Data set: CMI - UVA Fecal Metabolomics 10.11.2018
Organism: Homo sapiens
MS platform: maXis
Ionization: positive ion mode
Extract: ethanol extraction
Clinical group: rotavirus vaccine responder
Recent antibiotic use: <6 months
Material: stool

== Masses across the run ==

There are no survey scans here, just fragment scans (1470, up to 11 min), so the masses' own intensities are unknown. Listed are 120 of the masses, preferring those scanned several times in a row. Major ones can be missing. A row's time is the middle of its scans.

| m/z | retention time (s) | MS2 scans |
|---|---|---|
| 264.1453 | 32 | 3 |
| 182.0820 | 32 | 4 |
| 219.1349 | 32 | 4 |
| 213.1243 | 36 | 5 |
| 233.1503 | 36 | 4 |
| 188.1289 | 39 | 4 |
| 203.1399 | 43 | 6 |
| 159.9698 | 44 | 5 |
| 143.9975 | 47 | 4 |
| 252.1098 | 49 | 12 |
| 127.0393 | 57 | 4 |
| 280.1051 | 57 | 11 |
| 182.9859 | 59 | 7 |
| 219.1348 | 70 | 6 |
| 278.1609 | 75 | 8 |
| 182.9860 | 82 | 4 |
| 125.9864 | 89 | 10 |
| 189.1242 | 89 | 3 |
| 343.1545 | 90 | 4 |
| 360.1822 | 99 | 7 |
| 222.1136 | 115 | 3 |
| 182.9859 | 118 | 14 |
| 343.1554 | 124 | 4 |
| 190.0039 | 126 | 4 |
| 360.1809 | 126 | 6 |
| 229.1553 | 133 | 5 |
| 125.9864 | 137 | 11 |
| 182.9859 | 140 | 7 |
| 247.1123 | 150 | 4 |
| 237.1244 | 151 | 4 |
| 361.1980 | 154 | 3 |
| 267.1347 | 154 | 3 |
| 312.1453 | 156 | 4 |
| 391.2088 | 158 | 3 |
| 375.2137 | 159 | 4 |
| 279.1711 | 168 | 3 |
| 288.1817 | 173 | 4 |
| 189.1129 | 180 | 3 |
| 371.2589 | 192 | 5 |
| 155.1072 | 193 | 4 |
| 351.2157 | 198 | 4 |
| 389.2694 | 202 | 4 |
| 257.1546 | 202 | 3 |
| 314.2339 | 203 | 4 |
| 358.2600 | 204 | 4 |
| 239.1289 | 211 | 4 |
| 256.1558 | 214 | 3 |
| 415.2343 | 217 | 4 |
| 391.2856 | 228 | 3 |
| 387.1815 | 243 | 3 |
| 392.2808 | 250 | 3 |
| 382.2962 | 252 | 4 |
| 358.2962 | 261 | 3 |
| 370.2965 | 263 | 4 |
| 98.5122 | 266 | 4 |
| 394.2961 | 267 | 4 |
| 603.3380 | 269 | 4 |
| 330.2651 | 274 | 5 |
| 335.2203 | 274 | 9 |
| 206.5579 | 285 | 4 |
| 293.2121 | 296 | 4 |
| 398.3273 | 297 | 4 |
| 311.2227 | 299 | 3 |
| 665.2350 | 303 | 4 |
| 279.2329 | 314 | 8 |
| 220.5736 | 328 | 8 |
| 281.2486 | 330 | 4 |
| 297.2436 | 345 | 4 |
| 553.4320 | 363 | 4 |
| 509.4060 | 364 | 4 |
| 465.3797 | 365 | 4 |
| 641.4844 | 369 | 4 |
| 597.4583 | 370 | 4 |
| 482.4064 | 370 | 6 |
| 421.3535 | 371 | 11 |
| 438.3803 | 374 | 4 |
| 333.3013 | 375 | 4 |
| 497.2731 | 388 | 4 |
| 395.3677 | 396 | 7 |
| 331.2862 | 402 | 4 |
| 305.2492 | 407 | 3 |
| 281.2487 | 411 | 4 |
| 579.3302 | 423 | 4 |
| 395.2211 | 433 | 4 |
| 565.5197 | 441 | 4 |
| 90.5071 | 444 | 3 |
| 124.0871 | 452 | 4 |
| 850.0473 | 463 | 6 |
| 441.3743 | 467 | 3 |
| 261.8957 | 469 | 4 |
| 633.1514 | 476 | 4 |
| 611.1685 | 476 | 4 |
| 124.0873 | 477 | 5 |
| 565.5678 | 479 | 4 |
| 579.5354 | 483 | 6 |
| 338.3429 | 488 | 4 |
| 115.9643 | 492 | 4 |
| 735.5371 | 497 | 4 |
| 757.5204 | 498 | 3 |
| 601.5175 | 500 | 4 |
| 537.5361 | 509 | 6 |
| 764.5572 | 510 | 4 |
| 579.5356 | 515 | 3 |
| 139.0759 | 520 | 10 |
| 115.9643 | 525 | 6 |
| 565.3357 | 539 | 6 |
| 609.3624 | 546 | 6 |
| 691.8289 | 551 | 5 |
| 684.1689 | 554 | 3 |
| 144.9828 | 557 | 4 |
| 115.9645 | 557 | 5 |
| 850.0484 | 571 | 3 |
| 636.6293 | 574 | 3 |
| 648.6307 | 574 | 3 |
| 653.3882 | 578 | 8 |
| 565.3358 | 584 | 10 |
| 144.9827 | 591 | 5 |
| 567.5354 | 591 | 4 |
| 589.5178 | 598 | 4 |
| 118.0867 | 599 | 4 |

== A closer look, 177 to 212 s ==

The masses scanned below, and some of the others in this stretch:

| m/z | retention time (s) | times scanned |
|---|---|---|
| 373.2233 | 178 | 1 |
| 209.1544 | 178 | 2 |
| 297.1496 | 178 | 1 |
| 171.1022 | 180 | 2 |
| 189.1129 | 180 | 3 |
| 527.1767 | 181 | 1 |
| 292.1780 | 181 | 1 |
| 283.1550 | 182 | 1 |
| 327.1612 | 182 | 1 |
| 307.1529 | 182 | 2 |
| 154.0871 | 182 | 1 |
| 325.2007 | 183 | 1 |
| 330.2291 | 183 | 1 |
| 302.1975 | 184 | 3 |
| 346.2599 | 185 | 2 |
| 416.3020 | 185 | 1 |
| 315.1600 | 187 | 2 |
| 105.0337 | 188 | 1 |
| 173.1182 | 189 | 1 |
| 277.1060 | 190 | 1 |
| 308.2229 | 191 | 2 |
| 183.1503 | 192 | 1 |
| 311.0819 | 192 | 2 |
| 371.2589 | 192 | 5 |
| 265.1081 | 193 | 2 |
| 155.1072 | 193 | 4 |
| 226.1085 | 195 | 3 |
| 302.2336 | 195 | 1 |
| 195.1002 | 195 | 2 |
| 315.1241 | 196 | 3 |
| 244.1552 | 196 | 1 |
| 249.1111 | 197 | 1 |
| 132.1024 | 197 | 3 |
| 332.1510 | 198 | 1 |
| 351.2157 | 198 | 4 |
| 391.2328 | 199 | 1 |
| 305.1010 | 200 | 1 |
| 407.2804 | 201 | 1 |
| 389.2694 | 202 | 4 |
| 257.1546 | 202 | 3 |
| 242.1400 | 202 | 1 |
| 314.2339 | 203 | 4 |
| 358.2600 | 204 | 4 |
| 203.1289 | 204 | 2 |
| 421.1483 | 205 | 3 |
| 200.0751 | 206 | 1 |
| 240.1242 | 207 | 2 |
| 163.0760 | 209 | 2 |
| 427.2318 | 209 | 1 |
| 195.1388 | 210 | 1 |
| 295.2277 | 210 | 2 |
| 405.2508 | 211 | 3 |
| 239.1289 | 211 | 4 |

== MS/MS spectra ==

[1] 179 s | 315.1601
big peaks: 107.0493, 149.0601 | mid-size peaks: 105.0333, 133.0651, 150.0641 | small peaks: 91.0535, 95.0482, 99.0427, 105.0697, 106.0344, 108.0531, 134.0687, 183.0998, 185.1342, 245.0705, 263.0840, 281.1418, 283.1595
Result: Likely formula C19H22O4 ([M+H]+, ion C19H23O4+). A better scan would help confirm this. (p = 0.74).
Peak assignments: 91.0535 C7H7+; 105.0333 C7H5O+; 107.0493 C7H7O+; 133.0651 C9H9O+; 149.0601 C9H9O2+

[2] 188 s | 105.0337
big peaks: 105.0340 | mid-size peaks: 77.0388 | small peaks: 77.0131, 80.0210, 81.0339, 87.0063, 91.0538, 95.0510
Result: The ion is C7H5O+. Possibly formed in the source.

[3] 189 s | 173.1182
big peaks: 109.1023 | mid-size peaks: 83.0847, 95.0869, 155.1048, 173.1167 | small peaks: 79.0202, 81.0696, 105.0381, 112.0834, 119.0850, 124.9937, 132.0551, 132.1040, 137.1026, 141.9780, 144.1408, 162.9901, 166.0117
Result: Likely formula C9H16O3 ([M+H]+, ion C9H17O3+). (p = 0.86).
Candidates for C9H16O3 [M+H]+, with the chance of each: Hexacyclonate, O=C(O)CC1(CO)CCCCC1 21%; other 79%
Peak assignments: 81.0696 C6H9+ loss of C3H8O3; 109.1023 C8H13+ loss of CH2O2 + H2O; 119.0850 C9H11+ loss of 3 H2O; 173.1167 C9H17O3+ precursor

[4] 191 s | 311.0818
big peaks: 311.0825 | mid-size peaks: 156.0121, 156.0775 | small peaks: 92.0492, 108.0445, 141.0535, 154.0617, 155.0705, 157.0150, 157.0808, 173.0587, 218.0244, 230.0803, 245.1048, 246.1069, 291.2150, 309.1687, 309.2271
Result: Likely Sulfadimethoxine, COc1cc(NS(=O)(=O)c2ccc(N)cc2)nc(OC)n1 (C12H14N4O4S, [M+H]+). (p = 0.79). Likely class: Benzene and substituted derivatives.
Candidates for C12H14N4O4S [M+H]+, with the chance of each: Sulfadimethoxine, COc1cc(NS(=O)(=O)c2ccc(N)cc2)nc(OC)n1 79%; sulphamoprine, COc1cc(OC)nc(NS(=O)(=O)c2ccc(N)cc2)n1 9%; Sulfadoxine, COc1ncnc(NS(=O)(=O)c2ccc(N)cc2)c1OC 5%; other 7%
Peak assignments: 92.0492 C6H6N+ (*c1ccc(N)cc1); 108.0445 C6H6NO+; 154.0617 C6H8N3O2+ (*Nc1cc(OC)nc(OC)n1); 155.0705 C8H11O3+; 156.0121 C6H6NO2S+ (*S(=O)(=O)c1ccc(N)cc1); 156.0775 C6H10N3O2+ (*Nc1cc(OC)nc(OC)n1); 218.0244 C6H8N3O4S+ (*S(=O)(=O)Nc1cc(OC)nc(OC)n1); 245.1048 C12H13N4O2+ loss of H2O2S; 311.0825 C12H15N4O4S+ precursor

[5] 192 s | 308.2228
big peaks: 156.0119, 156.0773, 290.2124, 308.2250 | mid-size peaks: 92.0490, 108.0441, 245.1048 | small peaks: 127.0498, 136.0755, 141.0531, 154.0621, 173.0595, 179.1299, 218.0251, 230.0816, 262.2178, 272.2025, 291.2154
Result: Mass differences fit H2O to 290.2124. Low-mass fragments fit 92.0490 C6H6N+.

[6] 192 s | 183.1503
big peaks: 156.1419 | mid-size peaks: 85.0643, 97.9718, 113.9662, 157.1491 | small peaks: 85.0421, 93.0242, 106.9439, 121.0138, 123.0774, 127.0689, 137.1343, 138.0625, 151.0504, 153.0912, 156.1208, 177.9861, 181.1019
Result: The ion is C10H19N2O+. A better scan would help confirm this. Much of the strong signal is not assigned to this ion.

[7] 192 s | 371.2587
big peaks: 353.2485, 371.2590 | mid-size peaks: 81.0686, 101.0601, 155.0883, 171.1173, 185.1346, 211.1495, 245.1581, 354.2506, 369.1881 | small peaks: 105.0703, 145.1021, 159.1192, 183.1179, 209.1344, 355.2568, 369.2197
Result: The ion is C24H35O3+. (p = 0.99).
Peak assignments: 101.0601 C5H9O2+; 105.0703 C8H9+; 145.1021 C11H13+; 171.1173 C13H15+; 183.1179 C14H15+; 211.1495 C16H19+; 353.2485 C24H33O2+ loss of H2O; 371.2590 C24H35O3+ precursor

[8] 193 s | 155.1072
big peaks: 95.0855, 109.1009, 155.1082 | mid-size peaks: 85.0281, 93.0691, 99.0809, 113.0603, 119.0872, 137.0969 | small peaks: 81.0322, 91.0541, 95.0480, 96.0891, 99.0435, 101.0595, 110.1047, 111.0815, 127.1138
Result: Likely formula C9H14O2 ([M+H]+, ion C9H15O2+). (p = 0.91).
Candidates for C9H14O2 [M+H]+, with the chance of each: 5-pent-1-enyloxolan-2-one, CCCC=CC1CCC(=O)O1 14%; 5-(3-methylbut-1-enyl)oxolan-2-one, CC(C)C=CC1CCC(=O)O1 4%; other 82%
Peak assignments: 85.0281 C4H5O2+ loss of C5H10; 91.0541 C7H7+; 93.0691 C7H9+ loss of C2H6O2; 95.0855 C7H11+ loss of C2H4O2; 99.0435 C5H7O2+ loss of C4H8; 99.0809 C6H11O+ loss of C3H4O; 101.0595 C5H9O2+ loss of C4H6; 109.1009 C8H13+ loss of CH2O2; 111.0815 C7H11O+ loss of C2H4O; 113.0603 C6H9O2+ loss of C3H6; 137.0969 C9H13O+ loss of H2O; 155.1082 C9H15O2+ precursor

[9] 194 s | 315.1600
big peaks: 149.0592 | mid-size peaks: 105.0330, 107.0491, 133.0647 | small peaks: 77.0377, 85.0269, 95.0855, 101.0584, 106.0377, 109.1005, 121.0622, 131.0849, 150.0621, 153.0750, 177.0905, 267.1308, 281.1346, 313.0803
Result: [M+H]+ of C19H22O4; probably Platyphyllonol, O=C(CCc1ccc(O)cc1)CC(O)CCc1ccc(O)cc1 or a near isomer. (p = 0.79). Likely class: Diarylheptanoids.
Candidates for C19H22O4 [M+H]+, with the chance of each: Platyphyllonol, O=C(CCc1ccc(O)cc1)CC(O)CCc1ccc(O)cc1 34%; other 66%
Peak assignments: 95.0855 C7H11+; 105.0330 C7H5O+; 107.0491 C7H7O+; 109.1005 C8H13+; 133.0647 C9H9O+; 149.0592 C9H9O2+

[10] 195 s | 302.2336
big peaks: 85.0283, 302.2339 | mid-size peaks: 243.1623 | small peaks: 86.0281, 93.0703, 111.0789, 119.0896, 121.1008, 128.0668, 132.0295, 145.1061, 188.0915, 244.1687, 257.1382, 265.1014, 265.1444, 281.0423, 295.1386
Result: Likely the lipid CAR 9:0 (C16H31NO4, [M+H]+). (p = 0.75).
Peak assignments: 85.0283 C4H5O2+; 93.0703 C7H9+; 121.1008 C9H13+; 132.0295 C4H6NO4+; 188.0915 C8H14NO4+; 302.2339 C16H32NO4+ precursor

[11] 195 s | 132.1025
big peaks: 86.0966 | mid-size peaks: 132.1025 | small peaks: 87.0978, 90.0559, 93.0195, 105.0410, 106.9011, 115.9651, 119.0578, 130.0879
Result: Tentatively Leucine, CC(C)CC(N)C(=O)O or a related isomer (C6H13NO2, [M+H]+). A better scan would help confirm this. (p = 0.56).
Peak assignments: 86.0966 C5H12N+ loss of CH2O2; 90.0559 C3H8NO2+ loss of C3H6; 132.1025 C6H14NO2+ precursor

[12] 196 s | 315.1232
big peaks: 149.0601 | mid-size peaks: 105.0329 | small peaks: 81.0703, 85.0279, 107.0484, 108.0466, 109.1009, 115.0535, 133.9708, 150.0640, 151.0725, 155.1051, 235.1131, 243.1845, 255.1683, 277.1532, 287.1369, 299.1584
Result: Likely formula C18H18O5 ([M+H]+, ion C18H19O5+). (p = 0.81).
Candidates for C18H18O5 [M+H]+, with the chance of each: Diethylene glycol dibenzoate, O=C(OCCOCCOC(=O)c1ccccc1)c1ccccc1 42%; other 58%
Peak assignments: 81.0703 C6H9+; 85.0279 C4H5O2+; 105.0329 C7H5O+; 107.0484 C7H7O+; 109.1009 C8H13+; 115.0535 C9H7+; 149.0601 C9H9O2+; 235.1131 C17H15O+ loss of CH4O4

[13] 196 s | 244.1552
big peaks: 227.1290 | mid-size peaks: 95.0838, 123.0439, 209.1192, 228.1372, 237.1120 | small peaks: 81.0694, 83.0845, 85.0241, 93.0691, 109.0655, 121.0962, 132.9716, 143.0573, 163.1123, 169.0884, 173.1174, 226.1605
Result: Best ion formula, uncertain: C12H22NO4+. (p = 0.84).
Peak assignments: 81.0694 C6H9+; 93.0691 C7H9+; 109.0655 C7H9O+; 123.0439 C7H7O2+; 163.1123 C11H15O+; 173.1174 C9H17O3+ loss of C3H5NO; 227.1290 C12H19O4+ loss of NH3

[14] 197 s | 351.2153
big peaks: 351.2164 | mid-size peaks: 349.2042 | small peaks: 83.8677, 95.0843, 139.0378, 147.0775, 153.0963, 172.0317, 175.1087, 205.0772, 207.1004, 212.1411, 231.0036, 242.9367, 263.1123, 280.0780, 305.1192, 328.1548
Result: Best ion formula, uncertain: C18H32NaO5+. A better scan would help confirm this.

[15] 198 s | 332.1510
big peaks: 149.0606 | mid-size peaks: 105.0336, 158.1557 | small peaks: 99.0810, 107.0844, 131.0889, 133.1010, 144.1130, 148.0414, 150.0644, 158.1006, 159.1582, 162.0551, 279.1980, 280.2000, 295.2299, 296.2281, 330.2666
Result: Best ion formula, uncertain: C18H22NO5+. (p = 0.83).
Peak assignments: 99.0810 C6H11O+; 105.0336 C7H5O+; 149.0606 C9H9O2+; 162.0551 C9H8NO2+

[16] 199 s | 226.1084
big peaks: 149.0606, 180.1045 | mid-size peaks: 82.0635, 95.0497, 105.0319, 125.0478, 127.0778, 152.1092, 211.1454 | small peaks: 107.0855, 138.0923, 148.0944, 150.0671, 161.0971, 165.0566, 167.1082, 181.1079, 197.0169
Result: Likely formula C11H15NO4 ([M+H]+, ion C11H16NO4+).

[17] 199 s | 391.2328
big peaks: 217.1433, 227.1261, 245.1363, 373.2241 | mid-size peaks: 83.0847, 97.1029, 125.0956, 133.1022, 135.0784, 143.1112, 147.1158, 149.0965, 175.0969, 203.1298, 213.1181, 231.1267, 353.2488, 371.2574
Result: Low-mass fragments fit 149.0965 C10H13O+, 133.1022 C10H13+.

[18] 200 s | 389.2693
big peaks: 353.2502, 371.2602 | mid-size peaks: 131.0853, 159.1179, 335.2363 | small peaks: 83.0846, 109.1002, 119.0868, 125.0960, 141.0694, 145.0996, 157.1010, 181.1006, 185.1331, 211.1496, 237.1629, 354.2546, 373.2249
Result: The ion is C24H37O4+. (p = 1.00).
Candidates, with the chance of each: 3,12-Diketocholanic acid, CC(CCC(=O)O)C1CCC2C3CCC4CC(=O)CCC4(C)C3CC(=O)C12C as [M+H]+ 10%; 7-Ketodeoxycholic acid, CC(CCC(=O)O)C1CCC2C3C(=O)CC4CC(O)CCC4(C)C3CC(O)C12C as [M+H-H2O]+ 7%; CC(CCC(=O)O)C1CCC2C3C(O)C(O)C4CC(O)CCC4(C)C3CC(O)C12C as [M+H-2H2O]+ 4%; other 79%
Peak assignments: 119.0868 C9H11+; 125.0960 C8H13O+; 131.0853 C10H11+; 141.0694 C11H9+; 157.1010 C12H13+; 159.1179 C12H15+; 181.1006 C14H13+; 185.1331 C14H17+; 211.1496 C16H19+; 335.2363 C24H31O+ loss of 3 H2O; 371.2602 C24H35O3+ loss of H2O

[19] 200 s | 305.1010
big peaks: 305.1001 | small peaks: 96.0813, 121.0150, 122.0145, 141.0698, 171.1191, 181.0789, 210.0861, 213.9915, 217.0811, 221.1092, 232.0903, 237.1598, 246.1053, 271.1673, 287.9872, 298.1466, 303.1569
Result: Best ion formula, uncertain: C14H18NaO6+. This ion alone may not settle the call.

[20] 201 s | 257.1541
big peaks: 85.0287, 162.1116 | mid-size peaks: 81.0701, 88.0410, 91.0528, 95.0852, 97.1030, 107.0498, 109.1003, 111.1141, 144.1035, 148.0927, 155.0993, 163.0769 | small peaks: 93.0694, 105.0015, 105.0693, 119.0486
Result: Best ion formula, uncertain: C17H21O2+. A better scan would help confirm this.

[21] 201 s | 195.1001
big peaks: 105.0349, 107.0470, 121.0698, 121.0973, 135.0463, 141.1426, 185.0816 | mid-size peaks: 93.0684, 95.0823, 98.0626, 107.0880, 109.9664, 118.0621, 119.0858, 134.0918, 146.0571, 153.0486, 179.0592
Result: Low-mass fragments fit 119.0858 C9H11+.

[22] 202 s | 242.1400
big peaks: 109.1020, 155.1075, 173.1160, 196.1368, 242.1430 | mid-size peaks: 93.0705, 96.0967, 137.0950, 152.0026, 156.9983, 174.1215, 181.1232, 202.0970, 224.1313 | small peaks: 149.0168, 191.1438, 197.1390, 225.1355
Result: Low-mass fragments fit 155.1075 C9H15O2+, 109.1020 C8H13+, 93.0705 C7H9+.

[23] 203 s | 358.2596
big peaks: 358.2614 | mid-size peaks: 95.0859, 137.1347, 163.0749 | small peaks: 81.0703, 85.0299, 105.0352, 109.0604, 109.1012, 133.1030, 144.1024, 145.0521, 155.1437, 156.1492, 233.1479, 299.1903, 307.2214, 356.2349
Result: Level 3: CAR 12:1;O | C19H35NO5 | [M+H]+.
Peak assignments: 81.0703 C6H9+; 95.0859 C7H11+; 109.1012 C8H13+; 144.1024 C7H14NO2+; 145.0521 C9H7NO+•; 155.1437 C10H19O+; 163.0749 C10H11O2+; 358.2614 C19H36NO5+ precursor

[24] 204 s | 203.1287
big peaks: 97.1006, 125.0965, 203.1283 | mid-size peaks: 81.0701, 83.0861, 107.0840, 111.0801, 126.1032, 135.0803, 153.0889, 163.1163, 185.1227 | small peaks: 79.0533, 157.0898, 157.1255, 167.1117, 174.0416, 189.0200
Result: Likely formula C10H18O4 ([M+H]+, ion C10H19O4+). A better scan would help confirm this. (p = 0.91).
Candidates for C10H18O4 [M+H]+, with the chance of each: COC(=O)CCCCCCCC(=O)O 44%; Sebacic acid, O=C(O)CCCCCCCCC(=O)O 17%; other 39%
Peak assignments: 81.0701 C6H9+; 83.0861 C6H11+; 97.1006 C7H13+; 111.0801 C7H11O+ loss of C3H8O3; 125.0965 C8H13O+ loss of C2H6O3; 135.0803 C9H11O+; 203.1283 C10H19O4+ precursor

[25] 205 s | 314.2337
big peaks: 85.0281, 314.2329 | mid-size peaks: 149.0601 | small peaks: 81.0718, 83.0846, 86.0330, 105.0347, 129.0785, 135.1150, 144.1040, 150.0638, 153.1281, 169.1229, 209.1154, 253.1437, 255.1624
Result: The ion is C17H32NO4+. A better scan would help confirm this. (p = 0.97).
Peak assignments: 85.0281 C4H5O2+; 105.0347 C7H5O+; 149.0601 C9H9O2+; 314.2329 C17H32NO4+ precursor

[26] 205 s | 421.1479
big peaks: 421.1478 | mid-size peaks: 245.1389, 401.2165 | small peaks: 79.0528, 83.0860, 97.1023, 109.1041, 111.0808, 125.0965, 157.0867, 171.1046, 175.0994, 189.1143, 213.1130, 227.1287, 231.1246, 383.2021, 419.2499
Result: Likely formula C19H26O9 ([M+Na]+, ion C19H26NaO9+). This ion alone may not settle the call. (p = 0.83).
Peak assignments: 83.0860 C6H11+; 97.1023 C7H13+; 111.0808 C7H11O+; 125.0965 C8H13O+; 157.0867 C8H13O3+; 213.1130 C11H17O4+; 227.1287 C12H19O4+; 245.1389 C12H21O5+; 421.1478 C19H26NaO9+ precursor

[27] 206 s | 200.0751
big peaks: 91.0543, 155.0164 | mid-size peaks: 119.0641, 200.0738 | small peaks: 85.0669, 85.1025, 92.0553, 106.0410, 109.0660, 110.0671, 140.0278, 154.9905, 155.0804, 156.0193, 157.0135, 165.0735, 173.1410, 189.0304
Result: The ion is C9H14NO2S+. (p = 0.98). Likely class: Benzene and substituted derivatives. A better scan would help confirm this.
Peak assignments: 91.0543 C7H7+; 155.0164 C7H7O2S+ loss of C2H7N; 200.0738 C9H14NO2S+ precursor

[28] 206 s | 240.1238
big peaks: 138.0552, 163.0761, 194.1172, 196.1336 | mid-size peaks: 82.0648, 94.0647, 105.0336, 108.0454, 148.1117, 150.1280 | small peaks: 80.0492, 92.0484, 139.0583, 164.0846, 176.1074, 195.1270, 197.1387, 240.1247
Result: Likely formula C12H17NO4 ([M+H]+, ion C12H18NO4+). (p = 0.88).
Peak assignments: 80.0492 C5H6N+; 82.0648 C5H8N+; 94.0647 C6H8N+; 105.0336 C7H5O+; 108.0454 C6H6NO+; 138.0552 C7H8NO2+; 148.1117 C10H14N+ loss of C2H4O4; 150.1280 C10H16N+ loss of C2H2O4; 163.0761 C10H11O2+ loss of C2H7NO2; 176.1074 C11H14NO+ loss of CH2O2 + H2O; 194.1172 C11H16NO2+ loss of CH2O2; 196.1336 C11H18NO2+ loss of CO2; 240.1247 C12H18NO4+ precursor

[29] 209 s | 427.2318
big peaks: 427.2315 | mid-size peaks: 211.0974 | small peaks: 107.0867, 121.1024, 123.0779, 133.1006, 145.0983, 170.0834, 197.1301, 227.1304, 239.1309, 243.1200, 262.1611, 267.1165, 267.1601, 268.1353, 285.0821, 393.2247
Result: The ion is C20H36NaO8+. This ion alone may not settle the call.

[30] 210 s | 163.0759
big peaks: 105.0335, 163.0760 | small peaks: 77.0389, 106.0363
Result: The ion is C10H11O2+. Possibly formed in the source. (p = 1.00).
Peak assignments: 105.0335 C7H5O+ loss of C3H6O; 163.0760 C10H11O2+ precursor

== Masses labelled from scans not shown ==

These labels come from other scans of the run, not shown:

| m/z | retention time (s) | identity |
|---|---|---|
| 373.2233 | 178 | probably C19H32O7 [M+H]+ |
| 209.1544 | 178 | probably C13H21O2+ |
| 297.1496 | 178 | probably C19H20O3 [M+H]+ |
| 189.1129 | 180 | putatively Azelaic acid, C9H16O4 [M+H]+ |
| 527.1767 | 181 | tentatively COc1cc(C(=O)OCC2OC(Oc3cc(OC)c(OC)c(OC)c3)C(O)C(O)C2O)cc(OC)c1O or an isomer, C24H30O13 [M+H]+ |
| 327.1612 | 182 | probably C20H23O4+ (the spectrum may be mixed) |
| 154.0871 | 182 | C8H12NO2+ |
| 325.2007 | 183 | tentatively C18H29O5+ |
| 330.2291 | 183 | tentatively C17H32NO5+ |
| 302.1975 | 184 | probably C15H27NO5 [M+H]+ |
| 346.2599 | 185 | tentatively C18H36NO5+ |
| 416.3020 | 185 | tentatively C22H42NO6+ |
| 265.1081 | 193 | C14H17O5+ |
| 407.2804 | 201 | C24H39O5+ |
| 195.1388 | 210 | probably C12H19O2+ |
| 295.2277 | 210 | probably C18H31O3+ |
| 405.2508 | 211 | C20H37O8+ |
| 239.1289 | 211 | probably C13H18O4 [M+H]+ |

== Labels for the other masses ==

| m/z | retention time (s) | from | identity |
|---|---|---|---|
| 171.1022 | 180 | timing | probably [M+H-H2O]+ of the molecule that gives 189.1129 (putatively Azelaic acid) |
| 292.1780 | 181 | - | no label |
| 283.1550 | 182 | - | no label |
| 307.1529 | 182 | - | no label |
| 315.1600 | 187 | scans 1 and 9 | likely Platyphyllonol or an isomer, C19H22O4 [M+H]+ |
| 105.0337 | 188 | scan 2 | probably C7H5O+ |
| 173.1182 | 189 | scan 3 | probably C9H16O3 [M+H]+ |
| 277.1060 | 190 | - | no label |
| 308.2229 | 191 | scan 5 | no label |
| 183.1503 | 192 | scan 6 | probably C10H19N2O+ (the spectrum may be mixed) |
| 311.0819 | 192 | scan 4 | likely Sulfadimethoxine, C12H14N4O4S [M+H]+, often an added standard |
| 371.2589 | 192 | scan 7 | C24H35O3+ |
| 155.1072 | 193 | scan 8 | probably C9H14O2 [M+H]+ |
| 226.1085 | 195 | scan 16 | probably C11H15NO4 [M+H]+ |
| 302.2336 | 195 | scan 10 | likely CAR 9:0, C16H31NO4 [M+H]+ |
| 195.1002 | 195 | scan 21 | no label |
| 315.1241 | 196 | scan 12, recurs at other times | probably C18H18O5 [M+H]+ (perhaps background, or a peak's tail) |
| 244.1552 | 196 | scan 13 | tentatively C12H22NO4+ |
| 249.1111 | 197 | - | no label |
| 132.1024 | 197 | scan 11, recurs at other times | tentatively Leucine or an isomer, C6H13NO2 [M+H]+ (perhaps background, or a peak's tail) |
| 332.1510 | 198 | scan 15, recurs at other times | tentatively C18H22NO5+ (perhaps background, or a peak's tail) |
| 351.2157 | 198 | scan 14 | tentatively C18H32NaO5+ |
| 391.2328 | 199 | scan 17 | no label |
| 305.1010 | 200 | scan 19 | tentatively C14H18NaO6+ |
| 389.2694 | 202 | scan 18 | C24H37O4+ |
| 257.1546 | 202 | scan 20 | tentatively C17H21O2+ |
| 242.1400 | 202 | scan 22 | no label |
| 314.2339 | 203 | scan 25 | probably C17H32NO4+ |
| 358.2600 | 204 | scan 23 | CAR 12:1;O, C19H35NO5 [M+H]+ |
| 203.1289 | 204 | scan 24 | probably C10H18O4 [M+H]+ |
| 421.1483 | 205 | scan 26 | probably C19H26O9 [M+Na]+ |
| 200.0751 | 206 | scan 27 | probably C9H14NO2S+ |
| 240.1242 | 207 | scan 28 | probably C12H17NO4 [M+H]+ |
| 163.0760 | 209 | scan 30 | C10H11O2+ |
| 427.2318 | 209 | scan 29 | probably C20H36NaO8+ |

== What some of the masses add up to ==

- At 180 s, 2 masses probably come from one molecule, putatively Azelaic acid (C9H16O4): 189.1129 [M+H]+ and 171.1022 [M+H-H2O]+.